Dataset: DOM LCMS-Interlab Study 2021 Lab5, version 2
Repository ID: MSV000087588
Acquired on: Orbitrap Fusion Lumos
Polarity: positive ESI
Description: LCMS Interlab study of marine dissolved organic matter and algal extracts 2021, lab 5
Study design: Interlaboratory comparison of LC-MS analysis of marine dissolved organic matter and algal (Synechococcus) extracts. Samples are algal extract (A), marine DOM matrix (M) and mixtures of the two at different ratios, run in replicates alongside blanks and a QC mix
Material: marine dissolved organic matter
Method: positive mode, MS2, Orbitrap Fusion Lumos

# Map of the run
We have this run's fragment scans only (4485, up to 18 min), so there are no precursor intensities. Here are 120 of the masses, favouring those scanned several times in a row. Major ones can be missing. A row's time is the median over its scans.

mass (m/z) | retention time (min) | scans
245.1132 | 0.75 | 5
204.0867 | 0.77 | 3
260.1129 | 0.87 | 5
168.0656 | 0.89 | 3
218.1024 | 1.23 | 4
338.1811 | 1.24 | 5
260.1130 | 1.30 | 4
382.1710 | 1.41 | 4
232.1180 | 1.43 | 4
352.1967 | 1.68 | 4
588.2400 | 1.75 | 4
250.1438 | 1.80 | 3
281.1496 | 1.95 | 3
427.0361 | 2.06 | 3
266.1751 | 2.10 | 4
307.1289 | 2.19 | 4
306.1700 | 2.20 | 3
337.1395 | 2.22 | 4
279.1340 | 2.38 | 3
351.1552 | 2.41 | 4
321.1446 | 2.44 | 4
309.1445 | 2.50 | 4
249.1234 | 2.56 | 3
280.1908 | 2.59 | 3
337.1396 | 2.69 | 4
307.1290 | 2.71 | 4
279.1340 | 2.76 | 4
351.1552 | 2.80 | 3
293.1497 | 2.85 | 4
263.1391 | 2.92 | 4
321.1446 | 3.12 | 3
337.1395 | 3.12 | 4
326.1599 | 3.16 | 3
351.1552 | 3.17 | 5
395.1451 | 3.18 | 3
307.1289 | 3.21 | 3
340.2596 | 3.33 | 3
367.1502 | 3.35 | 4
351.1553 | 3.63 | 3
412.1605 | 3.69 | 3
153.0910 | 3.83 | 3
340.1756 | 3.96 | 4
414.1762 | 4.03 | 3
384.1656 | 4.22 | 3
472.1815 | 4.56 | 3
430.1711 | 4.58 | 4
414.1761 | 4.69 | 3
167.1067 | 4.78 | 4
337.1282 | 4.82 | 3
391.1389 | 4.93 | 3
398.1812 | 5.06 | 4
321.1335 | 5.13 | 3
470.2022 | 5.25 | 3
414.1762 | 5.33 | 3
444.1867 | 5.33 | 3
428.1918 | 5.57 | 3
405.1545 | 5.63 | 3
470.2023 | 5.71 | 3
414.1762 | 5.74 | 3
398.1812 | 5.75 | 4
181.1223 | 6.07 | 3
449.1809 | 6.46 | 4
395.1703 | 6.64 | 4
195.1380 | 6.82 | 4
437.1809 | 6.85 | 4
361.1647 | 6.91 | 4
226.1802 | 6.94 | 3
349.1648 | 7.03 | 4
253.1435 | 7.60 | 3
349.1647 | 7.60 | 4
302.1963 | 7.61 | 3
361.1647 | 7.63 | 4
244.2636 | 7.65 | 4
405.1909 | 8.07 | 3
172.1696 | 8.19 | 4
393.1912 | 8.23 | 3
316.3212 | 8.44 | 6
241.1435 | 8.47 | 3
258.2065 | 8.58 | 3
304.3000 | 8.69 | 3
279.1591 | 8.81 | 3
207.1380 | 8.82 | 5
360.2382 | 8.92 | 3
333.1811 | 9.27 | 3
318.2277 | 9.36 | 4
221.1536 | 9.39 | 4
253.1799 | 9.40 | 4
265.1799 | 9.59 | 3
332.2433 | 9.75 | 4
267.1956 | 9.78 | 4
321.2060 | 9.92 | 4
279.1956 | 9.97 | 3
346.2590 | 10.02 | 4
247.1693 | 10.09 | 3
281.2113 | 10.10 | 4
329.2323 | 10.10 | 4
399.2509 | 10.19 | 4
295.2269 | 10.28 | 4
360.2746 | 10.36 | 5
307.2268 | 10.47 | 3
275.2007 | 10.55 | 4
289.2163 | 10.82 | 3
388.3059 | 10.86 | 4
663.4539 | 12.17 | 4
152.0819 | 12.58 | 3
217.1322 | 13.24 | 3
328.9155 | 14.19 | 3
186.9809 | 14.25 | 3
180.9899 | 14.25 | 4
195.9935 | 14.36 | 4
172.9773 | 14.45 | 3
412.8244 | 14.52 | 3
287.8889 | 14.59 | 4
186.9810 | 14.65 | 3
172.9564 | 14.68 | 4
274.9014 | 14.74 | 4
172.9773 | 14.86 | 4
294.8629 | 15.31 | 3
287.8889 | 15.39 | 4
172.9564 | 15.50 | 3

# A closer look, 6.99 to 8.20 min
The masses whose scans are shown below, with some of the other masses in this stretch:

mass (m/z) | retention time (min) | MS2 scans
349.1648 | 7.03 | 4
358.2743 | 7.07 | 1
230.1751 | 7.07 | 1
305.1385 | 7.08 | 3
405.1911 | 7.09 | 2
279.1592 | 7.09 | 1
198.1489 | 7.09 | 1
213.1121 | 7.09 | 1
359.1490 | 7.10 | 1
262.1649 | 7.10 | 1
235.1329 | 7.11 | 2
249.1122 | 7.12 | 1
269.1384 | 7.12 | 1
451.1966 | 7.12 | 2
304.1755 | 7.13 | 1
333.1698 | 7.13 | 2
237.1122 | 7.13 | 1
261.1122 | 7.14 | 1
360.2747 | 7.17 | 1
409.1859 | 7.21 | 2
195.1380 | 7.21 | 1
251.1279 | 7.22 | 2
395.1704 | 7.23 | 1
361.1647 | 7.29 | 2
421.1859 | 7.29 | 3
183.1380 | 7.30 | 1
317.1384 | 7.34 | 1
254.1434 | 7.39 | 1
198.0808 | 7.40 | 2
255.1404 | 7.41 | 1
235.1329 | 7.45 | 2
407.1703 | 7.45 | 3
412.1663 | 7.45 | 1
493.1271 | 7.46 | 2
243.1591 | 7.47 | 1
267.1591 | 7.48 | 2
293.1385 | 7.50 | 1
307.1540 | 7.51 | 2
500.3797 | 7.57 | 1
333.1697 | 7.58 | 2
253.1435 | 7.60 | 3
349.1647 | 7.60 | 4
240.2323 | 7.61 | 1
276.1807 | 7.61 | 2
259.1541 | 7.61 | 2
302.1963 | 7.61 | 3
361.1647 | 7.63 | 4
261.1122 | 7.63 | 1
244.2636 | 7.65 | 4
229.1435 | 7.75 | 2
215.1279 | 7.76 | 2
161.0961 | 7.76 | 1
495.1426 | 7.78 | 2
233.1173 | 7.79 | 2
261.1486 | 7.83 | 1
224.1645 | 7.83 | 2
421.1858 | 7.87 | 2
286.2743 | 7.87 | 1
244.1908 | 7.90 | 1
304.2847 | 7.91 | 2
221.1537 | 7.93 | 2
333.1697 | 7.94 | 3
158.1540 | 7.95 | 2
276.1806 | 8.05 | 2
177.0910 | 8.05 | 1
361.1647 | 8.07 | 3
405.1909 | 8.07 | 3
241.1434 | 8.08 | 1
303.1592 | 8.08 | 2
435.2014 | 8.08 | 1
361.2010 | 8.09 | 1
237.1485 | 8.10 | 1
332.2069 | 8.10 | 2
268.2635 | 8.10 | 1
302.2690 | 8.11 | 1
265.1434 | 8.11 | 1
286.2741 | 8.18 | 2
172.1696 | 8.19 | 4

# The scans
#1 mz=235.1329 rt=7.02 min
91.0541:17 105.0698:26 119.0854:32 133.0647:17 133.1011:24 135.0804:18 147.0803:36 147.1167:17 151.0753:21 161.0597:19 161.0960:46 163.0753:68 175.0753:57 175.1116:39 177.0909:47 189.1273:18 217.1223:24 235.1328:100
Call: Ion formula C14H19O3+; adduct and structure open. Estimated probability 1.00.
Assigned peaks:
  m/z 91.0541 C7H7+
  m/z 105.0698 C8H9+
  m/z 119.0854 C9H11+
  m/z 133.0647 C9H9O+
  m/z 133.1011 C10H13+
  m/z 135.0804 C9H11O+
  m/z 147.0803 C10H11O+ loss of C4H8O2
  m/z 147.1167 C11H15+ loss of C3H4O3
  m/z 151.0753 C9H11O2+ loss of C5H8O
  m/z 161.0597 C10H9O2+ loss of C4H10O
  m/z 161.0960 C11H13O+ loss of C3H6O2
  m/z 163.0753 C10H11O2+ loss of C4H8O
  m/z 175.0753 C11H11O2+ loss of C3H8O
  m/z 175.1116 C12H15O+ loss of C2H4O2
  m/z 177.0909 C11H13O2+ loss of C3H6O
  m/z 189.1273 C13H17O+ loss of CH2O2
  m/z 217.1223 C14H17O2+ loss of H2O
  m/z 235.1328 C14H19O3+ (precursor)

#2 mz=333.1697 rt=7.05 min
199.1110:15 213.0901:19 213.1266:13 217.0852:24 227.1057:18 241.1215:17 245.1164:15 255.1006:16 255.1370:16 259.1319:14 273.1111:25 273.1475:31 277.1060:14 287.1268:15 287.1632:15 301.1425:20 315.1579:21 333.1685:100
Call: Ion formula C19H25O5+; adduct and structure open. Estimated probability 1.00.
Assigned peaks:
  m/z 199.1110 C14H15O+
  m/z 213.0901 C14H13O2+
  m/z 213.1266 C15H17O+
  m/z 217.0852 C13H13O3+
  m/z 227.1057 C15H15O2+
  m/z 241.1215 C16H17O2+ loss of C3H8O3
  m/z 245.1164 C15H17O3+ loss of C4H8O2
  m/z 255.1006 C16H15O3+
  m/z 255.1370 C17H19O2+ loss of C2H6O3
  m/z 259.1319 C16H19O3+ loss of C3H6O2
  m/z 273.1111 C16H17O4+ loss of C3H8O
  m/z 273.1475 C17H21O3+ loss of C2H4O2
  m/z 277.1060 C15H17O5+ loss of C4H8
  m/z 287.1268 C17H19O4+ loss of C2H6O
  m/z 287.1632 C18H23O3+ loss of CH2O2
  m/z 301.1425 C18H21O4+ loss of CH4O
  m/z 315.1579 C19H23O4+ loss of H2O
  m/z 333.1685 C19H25O5+ (precursor)

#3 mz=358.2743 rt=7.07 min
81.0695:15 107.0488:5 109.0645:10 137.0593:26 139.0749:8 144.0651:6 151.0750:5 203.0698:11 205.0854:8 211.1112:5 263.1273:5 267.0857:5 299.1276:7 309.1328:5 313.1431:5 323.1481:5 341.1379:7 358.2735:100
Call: By mass alone: 151.0750 C9H11O2+, 144.0651 C6H10NO3+, 109.0645 C7H9O+, 107.0488 C7H7O+, 81.0695 C6H9+.

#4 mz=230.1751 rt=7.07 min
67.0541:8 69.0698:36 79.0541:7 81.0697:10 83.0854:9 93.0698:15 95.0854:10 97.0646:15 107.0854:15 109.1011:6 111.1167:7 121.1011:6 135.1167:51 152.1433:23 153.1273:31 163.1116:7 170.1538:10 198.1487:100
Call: C12H24NO3+; most likely C12H23NO3 as [M+H]+. No structure assigned. Estimated probability 0.97. Class: Fatty Acyls.
Assigned peaks:
  m/z 67.0541 C5H7+
  m/z 69.0698 C5H9+
  m/z 79.0541 C6H7+
  m/z 81.0697 C6H9+
  m/z 83.0854 C6H11+
  m/z 93.0698 C7H9+
  m/z 95.0854 C7H11+
  m/z 97.0646 C6H9O+
  m/z 107.0854 C8H11+
  m/z 109.1011 C8H13+
  m/z 111.1167 C8H15+
  m/z 121.1011 C9H13+
  m/z 135.1167 C10H15+
  m/z 152.1433 C10H18N+ loss of C2H6O3
  m/z 153.1273 C10H17O+ loss of C2H7NO2
  m/z 163.1116 C11H15O+
  m/z 170.1538 C10H20NO+ loss of C2H4O2
  m/z 198.1487 C11H20NO2+ loss of CH4O

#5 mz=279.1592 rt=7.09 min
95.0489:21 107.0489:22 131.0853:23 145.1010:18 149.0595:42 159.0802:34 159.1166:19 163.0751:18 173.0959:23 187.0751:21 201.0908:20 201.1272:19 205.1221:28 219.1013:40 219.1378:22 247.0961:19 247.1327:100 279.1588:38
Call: Ion formula C16H23O4+; adduct and structure open. Estimated probability 1.00.
Assigned peaks:
  m/z 95.0489 C6H7O+
  m/z 107.0489 C7H7O+
  m/z 131.0853 C10H11+
  m/z 145.1010 C11H13+
  m/z 149.0595 C9H9O2+
  m/z 159.0802 C11H11O+
  m/z 159.1166 C12H15+
  m/z 163.0751 C10H11O2+
  m/z 173.0959 C12H13O+
  m/z 201.0908 C13H13O2+
  m/z 201.1272 C14H17O+ loss of C2H6O3
  m/z 205.1221 C13H17O2+ loss of C3H6O2
  m/z 219.1013 C13H15O3+ loss of C3H8O
  m/z 219.1378 C14H19O2+ loss of C2H4O2
  m/z 247.1327 C15H19O3+ loss of CH4O
  m/z 279.1588 C16H23O4+ (precursor)

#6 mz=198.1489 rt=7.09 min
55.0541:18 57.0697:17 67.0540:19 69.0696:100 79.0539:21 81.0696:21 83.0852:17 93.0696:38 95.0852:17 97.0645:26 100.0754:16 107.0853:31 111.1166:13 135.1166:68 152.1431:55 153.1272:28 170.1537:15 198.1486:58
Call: Ion formula C11H20NO2+; adduct and structure open. Estimated probability 1.00.
Assigned peaks:
  m/z 55.0541 C4H7+
  m/z 57.0697 C4H9+
  m/z 67.0540 C5H7+
  m/z 69.0696 C5H9+
  m/z 79.0539 C6H7+
  m/z 81.0696 C6H9+
  m/z 83.0852 C6H11+
  m/z 93.0696 C7H9+
  m/z 95.0852 C7H11+
  m/z 97.0645 C6H9O+
  m/z 100.0754 C5H10NO+ loss of C6H10O
  m/z 107.0853 C8H11+ loss of C3H9NO2
  m/z 111.1166 C8H15+ loss of C3H5NO2
  m/z 135.1166 C10H15+ loss of CH5NO2
  m/z 152.1431 C10H18N+ loss of CH2O2
  m/z 153.1272 C10H17O+ loss of CH3NO
  m/z 170.1537 C10H20NO+ loss of CO
  m/z 198.1486 C11H20NO2+ (precursor)

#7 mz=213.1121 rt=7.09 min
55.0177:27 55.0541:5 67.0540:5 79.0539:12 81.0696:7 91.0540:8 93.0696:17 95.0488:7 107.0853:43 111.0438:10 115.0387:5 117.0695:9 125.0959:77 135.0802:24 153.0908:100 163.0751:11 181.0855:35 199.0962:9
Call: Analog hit: Genipin | COC(=O)C1=COC(O)C2C(CO)=CCC12 | [M+H-H2O]+ | delta +4.0313 | +H4. That gives C11H17O4+. Treat the relationship as a lead only.
Assigned peaks:
  m/z 55.0177 C3H3O+
  m/z 79.0539 C6H7+
  m/z 81.0696 C6H9+
  m/z 91.0540 C7H7+
  m/z 93.0696 C7H9+
  m/z 95.0488 C6H7O+
  m/z 107.0853 C8H11+
  m/z 125.0959 C8H13O+ loss of C3H4O3
  m/z 135.0802 C9H11O+ loss of C2H6O3
  m/z 153.0908 C9H13O2+ loss of C2H4O2
  m/z 163.0751 C10H11O2+
  m/z 181.0855 C10H13O3+ loss of CH4O
  m/z 199.0962 C10H15O4+ loss of CH2

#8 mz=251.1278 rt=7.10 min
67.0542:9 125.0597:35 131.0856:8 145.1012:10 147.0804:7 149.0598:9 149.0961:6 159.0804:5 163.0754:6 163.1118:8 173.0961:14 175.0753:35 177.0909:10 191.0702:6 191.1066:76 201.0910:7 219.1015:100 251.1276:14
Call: Ion formula C14H19O4+; adduct and structure open. Estimated probability 1.00.
Assigned peaks:
  m/z 67.0542 C5H7+
  m/z 125.0597 C7H9O2+
  m/z 131.0856 C10H11+
  m/z 145.1012 C11H13+
  m/z 147.0804 C10H11O+
  m/z 149.0598 C9H9O2+
  m/z 149.0961 C10H13O+
  m/z 159.0804 C11H11O+ loss of C3H8O3
  m/z 163.0754 C10H11O2+ loss of C4H8O2
  m/z 163.1118 C11H15O+ loss of C3H4O3
  m/z 173.0961 C12H13O+ loss of C2H6O3
  m/z 175.0753 C11H11O2+ loss of C3H8O2
  m/z 177.0909 C11H13O2+ loss of C3H6O2
  m/z 191.0702 C11H11O3+ loss of C3H8O
  m/z 191.1066 C12H15O2+ loss of C2H4O2
  m/z 201.0910 C13H13O2+
  m/z 219.1015 C13H15O3+ loss of CH4O
  m/z 251.1276 C14H19O4+ (precursor)

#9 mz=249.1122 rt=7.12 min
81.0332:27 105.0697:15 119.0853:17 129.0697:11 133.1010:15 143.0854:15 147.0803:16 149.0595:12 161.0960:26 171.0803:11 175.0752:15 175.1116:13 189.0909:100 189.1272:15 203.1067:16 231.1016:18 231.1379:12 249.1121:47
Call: Ion formula C14H17O4+; adduct and structure open. Estimated probability 1.00.
Assigned peaks:
  m/z 81.0332 C5H5O+
  m/z 105.0697 C8H9+
  m/z 119.0853 C9H11+
  m/z 129.0697 C10H9+
  m/z 133.1010 C10H13+
  m/z 143.0854 C11H11+
  m/z 147.0803 C10H11O+
  m/z 149.0595 C9H9O2+
  m/z 161.0960 C11H13O+ loss of C3H4O3
  m/z 171.0803 C12H11O+ loss of C2H6O3
  m/z 175.0752 C11H11O2+ loss of C3H6O2
  m/z 175.1116 C12H15O+ loss of C2H2O3
  m/z 189.0909 C12H13O2+ loss of C2H4O2
  m/z 203.1067 C13H15O2+ loss of CH2O2
  m/z 231.1016 C14H15O3+ loss of H2O
  m/z 249.1121 C14H17O4+ (precursor)

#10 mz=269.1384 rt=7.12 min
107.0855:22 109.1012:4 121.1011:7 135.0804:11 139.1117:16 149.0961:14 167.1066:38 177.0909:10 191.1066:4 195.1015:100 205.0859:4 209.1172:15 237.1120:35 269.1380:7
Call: Ion formula C14H21O5+; adduct and structure open. Estimated probability 1.00.
Assigned peaks:
  m/z 107.0855 C8H11+
  m/z 109.1012 C8H13+
  m/z 121.1011 C9H13+
  m/z 135.0804 C9H11O+
  m/z 139.1117 C9H15O+
  m/z 149.0961 C10H13O+
  m/z 167.1066 C10H15O2+
  m/z 177.0909 C11H13O2+ loss of C3H8O3
  m/z 191.1066 C12H15O2+ loss of C2H6O3
  m/z 195.1015 C11H15O3+ loss of C3H6O2
  m/z 205.0859 C12H13O3+
  m/z 209.1172 C12H17O3+ loss of C2H4O2
  m/z 237.1120 C13H17O4+ loss of CH4O
  m/z 269.1380 C14H21O5+ (precursor)

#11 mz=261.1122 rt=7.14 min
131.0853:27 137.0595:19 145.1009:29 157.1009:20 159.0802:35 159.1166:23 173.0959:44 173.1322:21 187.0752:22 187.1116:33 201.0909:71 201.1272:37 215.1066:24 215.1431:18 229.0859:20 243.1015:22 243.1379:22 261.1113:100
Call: Ion formula C15H17O4+; adduct and structure open. Estimated probability 1.00.
Assigned peaks:
  m/z 131.0853 C10H11+
  m/z 137.0595 C8H9O2+
  m/z 145.1009 C11H13+
  m/z 157.1009 C12H13+
  m/z 159.0802 C11H11O+
  m/z 159.1166 C12H15+
  m/z 173.0959 C12H13O+ loss of C3H4O3
  m/z 173.1322 C13H17+ loss of C2O4
  m/z 187.0752 C12H11O2+ loss of C3H6O2
  m/z 187.1116 C13H15O+ loss of C2H2O3
  m/z 201.0909 C13H13O2+ loss of C2H4O2
  m/z 215.1066 C14H15O2+ loss of CH2O2
  m/z 229.0859 C14H13O3+ loss of CH4O
  m/z 243.1015 C15H15O3+ loss of H2O
  m/z 261.1113 C15H17O4+ (precursor)

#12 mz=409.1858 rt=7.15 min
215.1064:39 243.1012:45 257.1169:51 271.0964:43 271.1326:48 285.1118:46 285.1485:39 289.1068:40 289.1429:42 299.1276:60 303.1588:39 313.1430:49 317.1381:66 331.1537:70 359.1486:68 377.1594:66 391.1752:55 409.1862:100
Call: C21H29O8+; most likely C21H28O8 as [M+H]+. No structure assigned. Estimated probability 0.94.
Assigned peaks:
  m/z 215.1064 C14H15O2+
  m/z 243.1012 C15H15O3+
  m/z 257.1169 C16H17O3+
  m/z 271.1326 C17H19O3+
  m/z 285.1485 C18H21O3+
  m/z 289.1068 C16H17O5+
  m/z 289.1429 C17H21O4+
  m/z 299.1276 C18H19O4+
  m/z 303.1588 C18H23O4+
  m/z 313.1430 C19H21O4+
  m/z 317.1381 C18H21O5+ loss of C3H8O3
  m/z 331.1537 C19H23O5+ loss of C2H6O3
  m/z 359.1486 C20H23O6+
  m/z 377.1594 C20H25O7+ loss of CH4O
  m/z 391.1752 C21H27O7+ loss of H2O
  m/z 409.1862 C21H29O8+ (precursor)

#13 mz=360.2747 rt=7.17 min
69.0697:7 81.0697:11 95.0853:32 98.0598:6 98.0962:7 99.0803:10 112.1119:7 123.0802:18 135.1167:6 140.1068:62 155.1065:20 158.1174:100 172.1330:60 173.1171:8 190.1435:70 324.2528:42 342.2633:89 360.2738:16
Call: C19H38NO5+; most likely C19H37NO5 as [M+H]+. No structure assigned. Estimated probability 0.98.
Assigned peaks:
  m/z 69.0697 C5H9+
  m/z 81.0697 C6H9+
  m/z 95.0853 C7H11+
  m/z 98.0598 C5H8NO+
  m/z 98.0962 C6H12N+
  m/z 99.0803 C6H11O+
  m/z 112.1119 C7H14N+
  m/z 123.0802 C8H11O+
  m/z 135.1167 C10H15+
  m/z 140.1068 C8H14NO+
  m/z 155.1065 C9H15O2+
  m/z 158.1174 C8H16NO2+
  m/z 172.1330 C9H18NO2+
  m/z 173.1171 C9H17O3+
  m/z 190.1435 C9H20NO3+
  m/z 324.2528 C19H34NO3+ loss of 2 H2O
  m/z 342.2633 C19H36NO4+ loss of H2O
  m/z 360.2738 C19H38NO5+ (precursor)

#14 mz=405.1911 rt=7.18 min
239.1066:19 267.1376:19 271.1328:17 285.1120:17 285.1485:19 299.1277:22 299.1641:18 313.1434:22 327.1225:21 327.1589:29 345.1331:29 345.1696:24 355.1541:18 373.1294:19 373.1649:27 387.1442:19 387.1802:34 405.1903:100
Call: Ion formula C22H29O7+; adduct and structure open. Estimated probability 1.00.
Assigned peaks:
  m/z 239.1066 C16H15O2+
  m/z 267.1376 C18H19O2+
  m/z 271.1328 C17H19O3+
  m/z 285.1120 C17H17O4+
  m/z 285.1485 C18H21O3+
  m/z 299.1277 C18H19O4+
  m/z 299.1641 C19H23O3+
  m/z 313.1434 C19H21O4+ loss of C3H8O3
  m/z 327.1225 C19H19O5+
  m/z 327.1589 C20H23O4+ loss of C2H6O3
  m/z 345.1331 C19H21O6+ loss of C3H8O
  m/z 345.1696 C20H25O5+ loss of C2H4O2
  m/z 355.1541 C21H23O5+
  m/z 373.1649 C21H25O6+ loss of CH4O
  m/z 387.1802 C22H27O6+ loss of H2O
  m/z 405.1903 C22H29O7+ (precursor)

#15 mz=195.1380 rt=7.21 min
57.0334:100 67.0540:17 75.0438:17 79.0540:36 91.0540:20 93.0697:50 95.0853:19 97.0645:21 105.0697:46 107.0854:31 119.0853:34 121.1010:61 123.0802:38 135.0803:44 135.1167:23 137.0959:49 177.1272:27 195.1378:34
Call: Ion formula C12H19O2+; adduct and structure open. Estimated probability 1.00.
Assigned peaks:
  m/z 57.0334 C3H5O+
  m/z 67.0540 C5H7+
  m/z 75.0438 C3H7O2+
  m/z 79.0540 C6H7+
  m/z 91.0540 C7H7+
  m/z 93.0697 C7H9+
  m/z 95.0853 C7H11+
  m/z 97.0645 C6H9O+ loss of C6H10O
  m/z 105.0697 C8H9+ loss of C4H10O2
  m/z 107.0854 C8H11+ loss of C4H8O2
  m/z 119.0853 C9H11+ loss of C3H8O2
  m/z 121.1010 C9H13+ loss of C3H6O2
  m/z 123.0802 C8H11O+ loss of C4H8O
  m/z 135.0803 C9H11O+ loss of C3H8O
  m/z 135.1167 C10H15+ loss of C2H4O2
  m/z 137.0959 C9H13O+ loss of C3H6O
  m/z 177.1272 C12H17O+ loss of H2O
  m/z 195.1378 C12H19O2+ (precursor)

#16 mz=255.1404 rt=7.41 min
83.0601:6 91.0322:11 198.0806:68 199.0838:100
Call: Tentative composition C14H21O4+. What was isolated is the M+2 isotope of that ion.

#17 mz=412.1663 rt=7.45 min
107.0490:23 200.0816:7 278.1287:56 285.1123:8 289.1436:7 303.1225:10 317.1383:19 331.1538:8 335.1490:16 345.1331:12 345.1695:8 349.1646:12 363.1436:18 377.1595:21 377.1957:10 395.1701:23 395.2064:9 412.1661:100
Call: By mass alone: 107.0490 C7H7O+.

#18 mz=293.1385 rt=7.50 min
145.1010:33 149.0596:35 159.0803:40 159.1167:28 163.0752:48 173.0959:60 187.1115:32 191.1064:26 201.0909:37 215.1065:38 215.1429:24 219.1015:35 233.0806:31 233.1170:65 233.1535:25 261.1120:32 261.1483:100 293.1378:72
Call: Ion formula C16H21O5+; adduct and structure open. Estimated probability 1.00.
Assigned peaks:
  m/z 145.1010 C11H13+
  m/z 149.0596 C9H9O2+
  m/z 159.0803 C11H11O+
  m/z 159.1167 C12H15+
  m/z 163.0752 C10H11O2+
  m/z 173.0959 C12H13O+
  m/z 187.1115 C13H15O+
  m/z 191.1064 C12H15O2+
  m/z 201.0909 C13H13O2+ loss of C3H8O3
  m/z 215.1065 C14H15O2+ loss of C2H6O3
  m/z 215.1429 C15H19O+ loss of CH2O4
  m/z 219.1015 C13H15O3+ loss of C3H6O2
  m/z 233.0806 C13H13O4+ loss of C3H8O
  m/z 233.1170 C14H17O3+ loss of C2H4O2
  m/z 261.1120 C15H17O4+ loss of CH4O
  m/z 293.1378 C16H21O5+ (precursor)

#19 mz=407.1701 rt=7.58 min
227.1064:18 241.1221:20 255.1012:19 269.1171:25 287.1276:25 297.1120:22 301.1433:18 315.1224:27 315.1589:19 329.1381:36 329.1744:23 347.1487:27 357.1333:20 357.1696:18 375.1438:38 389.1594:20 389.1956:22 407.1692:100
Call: Tentatively Ailantinol A, COC(=O)C(C)C1CC(=O)OC2CC3C(C)=CC(=O)C(O)C3(C)C3C(=O)OCC213 or a related isomer (C21H26O8, [M+H]+). Estimated probability 0.50.
Assigned peaks:
  m/z 227.1064 C15H15O2+
  m/z 241.1221 C16H17O2+
  m/z 255.1012 C16H15O3+
  m/z 269.1171 C17H17O3+
  m/z 287.1276 C17H19O4+
  m/z 297.1120 C18H17O4+
  m/z 301.1433 C18H21O4+
  m/z 315.1224 C18H19O5+ loss of C3H8O3
  m/z 315.1589 C19H23O4+ loss of C2H4O4
  m/z 329.1381 C19H21O5+ loss of C2H6O3
  m/z 329.1744 C20H25O4+ loss of CH2O4
  m/z 347.1487 C19H23O6+ loss of C2H4O2
  m/z 357.1333 C20H21O6+
  m/z 375.1438 C20H23O7+ loss of CH4O
  m/z 389.1594 C21H25O7+ loss of H2O
  m/z 407.1692 C21H27O8+ (precursor)

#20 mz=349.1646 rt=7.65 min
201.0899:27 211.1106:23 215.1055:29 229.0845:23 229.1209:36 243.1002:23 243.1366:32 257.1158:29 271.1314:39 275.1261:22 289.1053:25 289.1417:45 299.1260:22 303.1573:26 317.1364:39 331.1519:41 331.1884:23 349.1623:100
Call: C19H25O6+; most likely C19H24O6 as [M+H]+. No structure assigned. Estimated probability 0.70.
Assigned peaks:
  m/z 201.0899 C13H13O2+
  m/z 211.1106 C15H15O+
  m/z 215.1055 C14H15O2+
  m/z 243.1002 C15H15O3+
  m/z 243.1366 C16H19O2+
  m/z 257.1158 C16H17O3+ loss of C3H8O3
  m/z 349.1623 C19H25O6+ (precursor)

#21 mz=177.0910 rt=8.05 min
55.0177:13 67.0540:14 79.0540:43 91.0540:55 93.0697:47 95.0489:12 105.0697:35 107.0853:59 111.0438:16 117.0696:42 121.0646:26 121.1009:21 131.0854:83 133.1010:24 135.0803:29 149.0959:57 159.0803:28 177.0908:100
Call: Ion formula C11H13O2+; adduct and structure open. Estimated probability 1.00.
Assigned peaks:
  m/z 55.0177 C3H3O+
  m/z 67.0540 C5H7+
  m/z 79.0540 C6H7+ loss of C5H6O2
  m/z 91.0540 C7H7+ loss of C4H6O2
  m/z 93.0697 C7H9+ loss of C4H4O2
  m/z 95.0489 C6H7O+ loss of C5H6O
  m/z 105.0697 C8H9+ loss of C3H4O2
  m/z 107.0853 C8H11+ loss of C3H2O2
  m/z 111.0438 C6H7O2+ loss of C5H6
  m/z 117.0696 C9H9+ loss of C2H4O2
  m/z 121.0646 C8H9O+ loss of C3H4O
  m/z 121.1009 C9H13+ loss of C2O2
  m/z 131.0854 C10H11+ loss of CH2O2
  m/z 133.1010 C10H13+ loss of CO2
  m/z 135.0803 C9H11O+ loss of C2H2O
  m/z 149.0959 C10H13O+ loss of CO
  m/z 159.0803 C11H11O+ loss of H2O
  m/z 177.0908 C11H13O2+ (precursor)

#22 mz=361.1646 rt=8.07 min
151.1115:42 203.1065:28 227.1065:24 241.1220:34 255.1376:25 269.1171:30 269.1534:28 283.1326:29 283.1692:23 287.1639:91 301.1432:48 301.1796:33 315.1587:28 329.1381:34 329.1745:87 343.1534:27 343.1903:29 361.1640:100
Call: Ion formula C20H25O6+; adduct and structure open. Estimated probability 1.00.
Assigned peaks:
  m/z 151.1115 C10H15O+
  m/z 203.1065 C13H15O2+
  m/z 227.1065 C15H15O2+
  m/z 241.1220 C16H17O2+
  m/z 255.1376 C17H19O2+
  m/z 269.1171 C17H17O3+ loss of C3H8O3
  m/z 269.1534 C18H21O2+ loss of C2H4O4
  m/z 283.1326 C18H19O3+ loss of C2H6O3
  m/z 283.1692 C19H23O2+ loss of CH2O4
  m/z 287.1639 C18H23O3+ loss of C2H2O3
  m/z 301.1432 C18H21O4+ loss of C2H4O2
  m/z 315.1587 C19H23O4+ loss of CH2O2
  m/z 329.1381 C19H21O5+ loss of CH4O
  m/z 343.1534 C20H23O5+ loss of H2O
  m/z 361.1640 C20H25O6+ (precursor)

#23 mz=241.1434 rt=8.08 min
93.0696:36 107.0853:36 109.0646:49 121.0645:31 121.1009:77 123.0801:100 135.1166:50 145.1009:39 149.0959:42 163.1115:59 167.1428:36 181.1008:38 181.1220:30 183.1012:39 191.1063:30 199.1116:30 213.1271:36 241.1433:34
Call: C13H21O4+; most likely C13H20O4 as [M+H]+. No structure assigned. Estimated probability 0.78.
Assigned peaks:
  m/z 93.0696 C7H9+
  m/z 107.0853 C8H11+
  m/z 109.0646 C7H9O+
  m/z 121.0645 C8H9O+
  m/z 121.1009 C9H13+
  m/z 123.0801 C8H11O+
  m/z 135.1166 C10H15+
  m/z 145.1009 C11H13+
  m/z 149.0959 C10H13O+ loss of C3H8O3
  m/z 163.1115 C11H15O+ loss of C2H6O3
  m/z 167.1428 C11H19O+ loss of C2H2O3
  m/z 181.1220 C11H17O2+ loss of C2H4O2
  m/z 183.1012 C10H15O3+ loss of C3H6O
  m/z 191.1063 C12H15O2+
  m/z 241.1433 C13H21O4+ (precursor)

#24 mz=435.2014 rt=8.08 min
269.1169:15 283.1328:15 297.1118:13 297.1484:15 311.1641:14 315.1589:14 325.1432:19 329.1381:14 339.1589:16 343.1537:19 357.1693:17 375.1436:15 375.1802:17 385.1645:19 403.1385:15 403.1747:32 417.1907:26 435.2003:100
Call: C23H31O8+; most likely C23H30O8 as [M+H]+. No structure assigned. Estimated probability 0.87.
Assigned peaks:
  m/z 269.1169 C17H17O3+
  m/z 283.1328 C18H19O3+
  m/z 297.1484 C19H21O3+
  m/z 311.1641 C20H23O3+
  m/z 315.1589 C19H23O4+
  m/z 325.1432 C20H21O4+
  m/z 329.1381 C19H21O5+
  m/z 339.1589 C21H23O4+
  m/z 343.1537 C20H23O5+ loss of C3H8O3
  m/z 357.1693 C21H25O5+ loss of C2H6O3
  m/z 375.1436 C20H23O7+ loss of C3H8O
  m/z 375.1802 C21H27O6+ loss of C2H4O2
  m/z 385.1645 C22H25O6+
  m/z 403.1747 C22H27O7+ loss of CH4O
  m/z 417.1907 C23H29O7+ loss of H2O
  m/z 435.2003 C23H31O8+ (precursor)

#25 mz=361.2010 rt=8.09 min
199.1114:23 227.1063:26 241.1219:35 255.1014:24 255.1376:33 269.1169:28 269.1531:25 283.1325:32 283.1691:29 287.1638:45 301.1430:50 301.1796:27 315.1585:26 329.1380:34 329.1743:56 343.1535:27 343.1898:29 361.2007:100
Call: Ion formula C21H29O5+; adduct and structure open. Estimated probability 0.99.
Assigned peaks:
  m/z 199.1114 C14H15O+
  m/z 227.1063 C15H15O2+
  m/z 241.1219 C16H17O2+
  m/z 255.1376 C17H19O2+
  m/z 269.1531 C18H21O2+ loss of C3H8O3
  m/z 283.1325 C18H19O3+
  m/z 283.1691 C19H23O2+ loss of C2H6O3
  m/z 287.1638 C18H23O3+ loss of C3H6O2
  m/z 301.1430 C18H21O4+ loss of C3H8O
  m/z 301.1796 C19H25O3+ loss of C2H4O2
  m/z 315.1585 C19H23O4+ loss of C2H6O
  m/z 329.1743 C20H25O4+ loss of CH4O
  m/z 343.1898 C21H27O4+ loss of H2O
  m/z 361.2007 C21H29O5+ (precursor)

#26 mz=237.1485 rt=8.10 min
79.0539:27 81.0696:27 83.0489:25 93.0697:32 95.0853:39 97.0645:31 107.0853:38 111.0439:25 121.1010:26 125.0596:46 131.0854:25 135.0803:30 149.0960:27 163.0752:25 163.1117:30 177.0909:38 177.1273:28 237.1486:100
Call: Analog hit: Walleminone | C=C1CC(O)C(O)C(C)C(=O)CC2C1CC2(C)C | [M+H-H2O]+ | delta +1.9793 | +O -CH2. That gives C14H21O3+. Treat the relationship as a lead only.
Assigned peaks:
  m/z 79.0539 C6H7+
  m/z 81.0696 C6H9+
  m/z 83.0489 C5H7O+
  m/z 93.0697 C7H9+
  m/z 95.0853 C7H11+
  m/z 97.0645 C6H9O+
  m/z 107.0853 C8H11+
  m/z 111.0439 C6H7O2+
  m/z 121.1010 C9H13+
  m/z 125.0596 C7H9O2+
  m/z 131.0854 C10H11+
  m/z 135.0803 C9H11O+
  m/z 149.0960 C10H13O+ loss of C4H8O2
  m/z 163.0752 C10H11O2+ loss of C4H10O
  m/z 163.1117 C11H15O+ loss of C3H6O2
  m/z 177.0909 C11H13O2+ loss of C3H8O
  m/z 177.1273 C12H17O+ loss of C2H4O2
  m/z 237.1486 C14H21O3+ (precursor)

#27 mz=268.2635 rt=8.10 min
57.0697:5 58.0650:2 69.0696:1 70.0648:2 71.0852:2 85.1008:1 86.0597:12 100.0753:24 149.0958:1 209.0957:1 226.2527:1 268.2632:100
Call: Ion formula C17H34NO+; adduct and structure open. Estimated probability 1.00.
Assigned peaks:
  m/z 57.0697 C4H9+
  m/z 58.0650 C3H8N+
  m/z 69.0696 C5H9+
  m/z 70.0648 C4H8N+
  m/z 71.0852 C5H11+
  m/z 85.1008 C6H13+
  m/z 86.0597 C4H8NO+
  m/z 100.0753 C5H10NO+
  m/z 226.2527 C15H32N+ loss of C2H2O
  m/z 268.2632 C17H34NO+ (precursor)

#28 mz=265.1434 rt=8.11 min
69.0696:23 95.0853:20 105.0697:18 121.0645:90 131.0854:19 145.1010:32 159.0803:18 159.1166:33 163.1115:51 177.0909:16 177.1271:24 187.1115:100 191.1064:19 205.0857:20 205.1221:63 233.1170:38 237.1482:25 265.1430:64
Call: Ion formula C15H21O4+; adduct and structure open. Estimated probability 1.00.
Assigned peaks:
  m/z 69.0696 C5H9+
  m/z 95.0853 C7H11+
  m/z 105.0697 C8H9+
  m/z 121.0645 C8H9O+
  m/z 131.0854 C10H11+
  m/z 145.1010 C11H13+
  m/z 159.0803 C11H11O+
  m/z 159.1166 C12H15+
  m/z 163.1115 C11H15O+
  m/z 177.0909 C11H13O2+ loss of C4H8O2
  m/z 177.1271 C12H17O+ loss of C3H4O3
  m/z 187.1115 C13H15O+ loss of C2H6O3
  m/z 191.1064 C12H15O2+ loss of C3H6O2
  m/z 205.0857 C12H13O3+ loss of C3H8O
  m/z 205.1221 C13H17O2+ loss of C2H4O2
  m/z 233.1170 C14H17O3+ loss of CH4O
  m/z 237.1482 C14H21O3+ loss of CO
  m/z 265.1430 C15H21O4+ (precursor)

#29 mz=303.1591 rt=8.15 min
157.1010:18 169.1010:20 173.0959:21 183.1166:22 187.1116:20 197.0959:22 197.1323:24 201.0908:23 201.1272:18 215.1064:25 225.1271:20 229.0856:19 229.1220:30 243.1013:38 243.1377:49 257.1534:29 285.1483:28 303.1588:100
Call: The ion is best explained as C18H23O4+.
Assigned peaks:
  m/z 157.1010 C12H13+
  m/z 169.1010 C13H13+
  m/z 173.0959 C12H13O+
  m/z 183.1166 C14H15+
  m/z 187.1116 C13H15O+
  m/z 197.0959 C14H13O+
  m/z 197.1323 C15H17+
  m/z 201.0908 C13H13O2+
  m/z 201.1272 C14H17O+
  m/z 215.1064 C14H15O2+ loss of C4H8O2
  m/z 225.1271 C16H17O+ loss of C2H6O3
  m/z 229.0856 C14H13O3+ loss of C4H10O
  m/z 229.1220 C15H17O2+ loss of C3H6O2
  m/z 243.1013 C15H15O3+ loss of C3H8O
  m/z 243.1377 C16H19O2+ loss of C2H4O2
  m/z 257.1534 C17H21O2+ loss of CH2O2
  m/z 285.1483 C18H21O3+ loss of H2O
  m/z 303.1588 C18H23O4+ (precursor)

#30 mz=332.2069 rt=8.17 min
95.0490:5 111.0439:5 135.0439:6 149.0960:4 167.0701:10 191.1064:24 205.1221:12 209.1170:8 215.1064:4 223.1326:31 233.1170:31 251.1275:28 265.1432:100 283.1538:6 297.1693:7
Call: C16H30NO6+; most likely C16H26O6 as [M+NH4]+. No structure assigned. Estimated probability 1.00.
Assigned peaks:
  m/z 95.0490 C6H7O+
  m/z 111.0439 C6H7O2+
  m/z 135.0439 C8H7O2+
  m/z 149.0960 C10H13O+
  m/z 167.0701 C9H11O3+
  m/z 205.1221 C13H17O2+
  m/z 215.1064 C14H15O2+
  m/z 223.1326 C13H19O3+
  m/z 233.1170 C14H17O3+
  m/z 251.1275 C14H19O4+
  m/z 265.1432 C15H21O4+
  m/z 283.1538 C15H23O5+
  m/z 297.1693 C16H25O5+ loss of H2O + NH3

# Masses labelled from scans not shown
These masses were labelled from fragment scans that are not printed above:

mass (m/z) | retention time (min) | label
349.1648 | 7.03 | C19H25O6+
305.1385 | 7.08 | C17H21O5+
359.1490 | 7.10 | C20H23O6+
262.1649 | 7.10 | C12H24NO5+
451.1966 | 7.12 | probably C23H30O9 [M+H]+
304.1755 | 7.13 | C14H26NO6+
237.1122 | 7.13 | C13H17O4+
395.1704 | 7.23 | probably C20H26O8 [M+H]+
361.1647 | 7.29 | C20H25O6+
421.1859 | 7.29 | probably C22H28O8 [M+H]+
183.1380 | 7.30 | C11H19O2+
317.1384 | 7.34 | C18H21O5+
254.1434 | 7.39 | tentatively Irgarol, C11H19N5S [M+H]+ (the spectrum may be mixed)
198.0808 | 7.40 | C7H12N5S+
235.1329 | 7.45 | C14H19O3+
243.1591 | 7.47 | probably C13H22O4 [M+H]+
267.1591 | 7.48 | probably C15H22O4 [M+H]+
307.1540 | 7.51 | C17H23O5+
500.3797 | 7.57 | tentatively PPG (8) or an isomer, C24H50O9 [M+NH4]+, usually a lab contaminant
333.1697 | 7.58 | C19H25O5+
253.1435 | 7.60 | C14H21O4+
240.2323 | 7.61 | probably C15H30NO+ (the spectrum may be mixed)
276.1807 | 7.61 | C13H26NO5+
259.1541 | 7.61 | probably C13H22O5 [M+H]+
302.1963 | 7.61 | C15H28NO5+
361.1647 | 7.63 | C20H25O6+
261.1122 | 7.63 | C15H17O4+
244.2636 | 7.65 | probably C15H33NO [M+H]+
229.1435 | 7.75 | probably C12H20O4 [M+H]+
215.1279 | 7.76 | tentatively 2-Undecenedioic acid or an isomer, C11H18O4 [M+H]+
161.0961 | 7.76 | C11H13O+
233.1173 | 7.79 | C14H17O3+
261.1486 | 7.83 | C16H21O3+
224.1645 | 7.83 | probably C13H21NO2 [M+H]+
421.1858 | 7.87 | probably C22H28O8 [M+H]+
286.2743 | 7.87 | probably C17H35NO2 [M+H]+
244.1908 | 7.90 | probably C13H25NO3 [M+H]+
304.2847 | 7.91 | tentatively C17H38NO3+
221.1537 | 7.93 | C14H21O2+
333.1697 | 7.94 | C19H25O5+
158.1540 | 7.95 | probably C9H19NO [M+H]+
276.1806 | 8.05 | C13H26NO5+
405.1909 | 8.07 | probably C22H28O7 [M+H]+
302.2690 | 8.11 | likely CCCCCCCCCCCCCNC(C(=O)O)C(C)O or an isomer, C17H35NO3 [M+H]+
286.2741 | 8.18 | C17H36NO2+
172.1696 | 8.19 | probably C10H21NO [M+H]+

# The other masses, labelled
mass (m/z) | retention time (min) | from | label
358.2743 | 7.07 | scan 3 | no label
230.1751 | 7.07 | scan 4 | probably C12H23NO3 [M+H]+
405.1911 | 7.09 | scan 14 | C22H29O7+
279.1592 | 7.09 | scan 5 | C16H23O4+
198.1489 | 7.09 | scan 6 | C11H20NO2+
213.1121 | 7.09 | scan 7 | C11H17O4+
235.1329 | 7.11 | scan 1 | C14H19O3+
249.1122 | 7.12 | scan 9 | C14H17O4+
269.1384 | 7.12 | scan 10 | C14H21O5+
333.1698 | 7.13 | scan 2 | C19H25O5+
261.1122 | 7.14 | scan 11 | C15H17O4+
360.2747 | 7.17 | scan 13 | probably C19H37NO5 [M+H]+
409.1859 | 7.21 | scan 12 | probably C21H28O8 [M+H]+
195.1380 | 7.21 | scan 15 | C12H19O2+
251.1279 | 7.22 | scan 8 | C14H19O4+
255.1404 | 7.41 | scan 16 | perhaps an isotope peak of C14H21O4+
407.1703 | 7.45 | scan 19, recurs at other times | tentatively Ailantinol A or an isomer, C21H26O8 [M+H]+ (perhaps background, or a peak's tail)
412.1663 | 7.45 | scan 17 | no label
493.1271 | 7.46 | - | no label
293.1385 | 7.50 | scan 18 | C16H21O5+
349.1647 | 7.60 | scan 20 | probably C19H24O6 [M+H]+
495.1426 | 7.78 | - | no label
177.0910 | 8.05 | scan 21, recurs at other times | C11H13O2+ (perhaps background, or a peak's tail)
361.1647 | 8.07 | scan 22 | C20H25O6+
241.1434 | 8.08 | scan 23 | probably C13H20O4 [M+H]+
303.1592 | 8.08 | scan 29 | C18H23O4+
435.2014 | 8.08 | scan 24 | probably C23H30O8 [M+H]+
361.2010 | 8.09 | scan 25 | C21H29O5+
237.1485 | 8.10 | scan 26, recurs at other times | C14H21O3+ (perhaps background, or a peak's tail)
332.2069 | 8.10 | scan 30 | probably C16H26O6 [M+NH4]+
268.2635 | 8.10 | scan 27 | C17H34NO+
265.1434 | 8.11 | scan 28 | C15H21O4+